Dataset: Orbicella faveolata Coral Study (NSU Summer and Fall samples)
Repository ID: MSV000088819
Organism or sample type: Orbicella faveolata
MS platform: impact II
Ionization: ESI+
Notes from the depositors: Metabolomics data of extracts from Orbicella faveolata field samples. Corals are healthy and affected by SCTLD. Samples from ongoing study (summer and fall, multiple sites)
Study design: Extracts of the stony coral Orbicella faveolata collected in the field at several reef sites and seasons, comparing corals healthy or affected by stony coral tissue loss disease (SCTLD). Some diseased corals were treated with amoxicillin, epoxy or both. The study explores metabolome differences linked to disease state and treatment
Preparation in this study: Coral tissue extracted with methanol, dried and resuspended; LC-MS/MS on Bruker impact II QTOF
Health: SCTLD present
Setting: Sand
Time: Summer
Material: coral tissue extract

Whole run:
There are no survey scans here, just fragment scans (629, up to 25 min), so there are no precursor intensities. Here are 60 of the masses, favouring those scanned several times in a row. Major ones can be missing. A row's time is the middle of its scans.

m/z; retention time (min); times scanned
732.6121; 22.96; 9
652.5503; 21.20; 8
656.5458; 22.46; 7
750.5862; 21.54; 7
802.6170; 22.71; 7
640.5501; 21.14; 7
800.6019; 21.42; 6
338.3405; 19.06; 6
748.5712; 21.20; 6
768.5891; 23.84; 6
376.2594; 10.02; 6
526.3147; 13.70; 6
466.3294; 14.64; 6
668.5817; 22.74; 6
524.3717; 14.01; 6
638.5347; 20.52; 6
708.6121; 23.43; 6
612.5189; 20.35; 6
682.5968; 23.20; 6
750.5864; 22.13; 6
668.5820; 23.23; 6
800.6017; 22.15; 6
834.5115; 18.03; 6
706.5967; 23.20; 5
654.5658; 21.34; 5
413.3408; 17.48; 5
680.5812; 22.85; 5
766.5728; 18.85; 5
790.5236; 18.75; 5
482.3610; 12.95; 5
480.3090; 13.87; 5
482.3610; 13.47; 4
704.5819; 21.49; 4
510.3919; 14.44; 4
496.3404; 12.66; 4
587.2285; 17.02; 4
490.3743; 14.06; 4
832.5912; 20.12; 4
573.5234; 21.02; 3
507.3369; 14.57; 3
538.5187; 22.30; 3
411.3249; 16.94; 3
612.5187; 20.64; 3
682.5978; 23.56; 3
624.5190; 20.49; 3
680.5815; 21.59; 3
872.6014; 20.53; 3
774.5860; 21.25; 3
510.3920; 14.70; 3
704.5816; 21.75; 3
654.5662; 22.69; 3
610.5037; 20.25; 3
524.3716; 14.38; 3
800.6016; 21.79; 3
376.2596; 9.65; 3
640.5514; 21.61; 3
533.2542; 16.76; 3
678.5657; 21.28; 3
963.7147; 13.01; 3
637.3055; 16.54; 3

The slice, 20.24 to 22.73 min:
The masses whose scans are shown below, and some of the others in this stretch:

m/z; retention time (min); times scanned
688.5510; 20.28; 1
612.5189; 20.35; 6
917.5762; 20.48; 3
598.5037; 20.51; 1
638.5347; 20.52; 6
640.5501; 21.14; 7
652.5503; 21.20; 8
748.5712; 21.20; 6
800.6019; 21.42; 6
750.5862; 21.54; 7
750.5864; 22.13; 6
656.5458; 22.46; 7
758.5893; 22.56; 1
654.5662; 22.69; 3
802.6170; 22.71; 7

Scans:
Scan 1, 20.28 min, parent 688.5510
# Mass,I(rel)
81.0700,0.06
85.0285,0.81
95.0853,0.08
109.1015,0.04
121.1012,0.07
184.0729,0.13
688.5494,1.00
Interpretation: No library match. Candidate ion formulas, none certain: C42H74NO6+ 0.62. If C42H74NO6+: fragments: 121.1012 C9H13+, 109.1015 C8H13+, 95.0853 C7H11+, 85.0285 C4H5O2+, 81.0700 C6H9+.

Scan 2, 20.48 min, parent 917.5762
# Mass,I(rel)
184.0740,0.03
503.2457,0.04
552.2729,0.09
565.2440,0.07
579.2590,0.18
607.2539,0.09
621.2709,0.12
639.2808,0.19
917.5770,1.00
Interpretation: C56H77N4O7+; most likely C56H76N4O7 as [M+H]+. No structure assigned. A better scan would help confirm this.
Possible structures for C56H76N4O7 [M+H]+ (probability):
- C=Cc1c(C)c2cc3nc(c4c5nc(cc6[nH]c(cc1[nH]2)c(C)c6CC)C(C)=C5C(=O)OC4(OC)C(=O)OC)C(CCC(=O)OCC=C(C)CCCC(C)CCCC(C)CCCC(C)C)C3C (0.29)
- C=Cc1c2[nH]c(c1C)C=C1N=C(C(=C(O)C(=O)OC)C3=NC(=CC4=NC(=C2)C(C)=C4CC)C(C)=C3C(=O)OC)C(CCC(=O)OCC=C(C)CCCC(C)CCCC(C)CCCC(C)C)C1C (0.20)
- other (0.51)
Peaks:
- 565.2440: C33H33N4O5+
- 579.2590: C34H35N4O5+
- 607.2539: C35H35N4O6+
- 621.2709: C36H37N4O6+
- 639.2808: C36H39N4O7+
- 917.5770: C56H77N4O7+ (precursor)

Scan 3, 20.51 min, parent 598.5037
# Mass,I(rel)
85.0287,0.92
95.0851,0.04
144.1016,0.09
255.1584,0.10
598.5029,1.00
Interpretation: Best ion formula, uncertain: C35H68NO6+.
Peaks:
- 85.0287: C4H5O2+
- 95.0851: C7H11+
- 144.1016: C7H14NO2+
- 255.1584: C14H23O4+
- 598.5029: C35H68NO6+ (precursor)

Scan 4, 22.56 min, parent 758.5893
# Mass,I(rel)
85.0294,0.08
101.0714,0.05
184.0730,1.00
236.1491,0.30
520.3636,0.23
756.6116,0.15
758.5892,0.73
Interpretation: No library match. No confident formula. Low-mass fragments fit 101.0714 C4H9N2O+, 85.0294 C4H5O2+.

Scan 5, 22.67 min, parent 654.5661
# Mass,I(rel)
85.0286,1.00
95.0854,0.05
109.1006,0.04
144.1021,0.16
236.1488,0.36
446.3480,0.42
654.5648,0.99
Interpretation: Best ion formula, uncertain: C39H76NO6+.
Peaks:
- 85.0286: C4H5O2+
- 95.0854: C7H11+
- 144.1021: C7H14NO2+
- 236.1488: C10H22NO5+
- 446.3480: C24H48NO6+
- 654.5648: C39H76NO6+ (precursor)

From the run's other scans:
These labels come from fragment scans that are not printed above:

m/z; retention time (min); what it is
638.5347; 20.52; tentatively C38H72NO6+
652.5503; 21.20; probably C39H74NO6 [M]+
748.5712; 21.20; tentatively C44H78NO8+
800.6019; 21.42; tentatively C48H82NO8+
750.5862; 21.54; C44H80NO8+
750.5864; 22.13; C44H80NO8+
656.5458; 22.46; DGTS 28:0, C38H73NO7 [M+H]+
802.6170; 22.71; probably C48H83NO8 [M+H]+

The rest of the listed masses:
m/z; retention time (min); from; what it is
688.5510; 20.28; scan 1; unassigned
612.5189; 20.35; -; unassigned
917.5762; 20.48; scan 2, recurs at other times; probably C56H76N4O7 [M+H]+ (perhaps background, or a peak's tail)
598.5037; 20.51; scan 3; tentatively C35H68NO6+
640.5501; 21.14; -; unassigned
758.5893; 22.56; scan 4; unassigned
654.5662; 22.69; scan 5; tentatively C39H76NO6+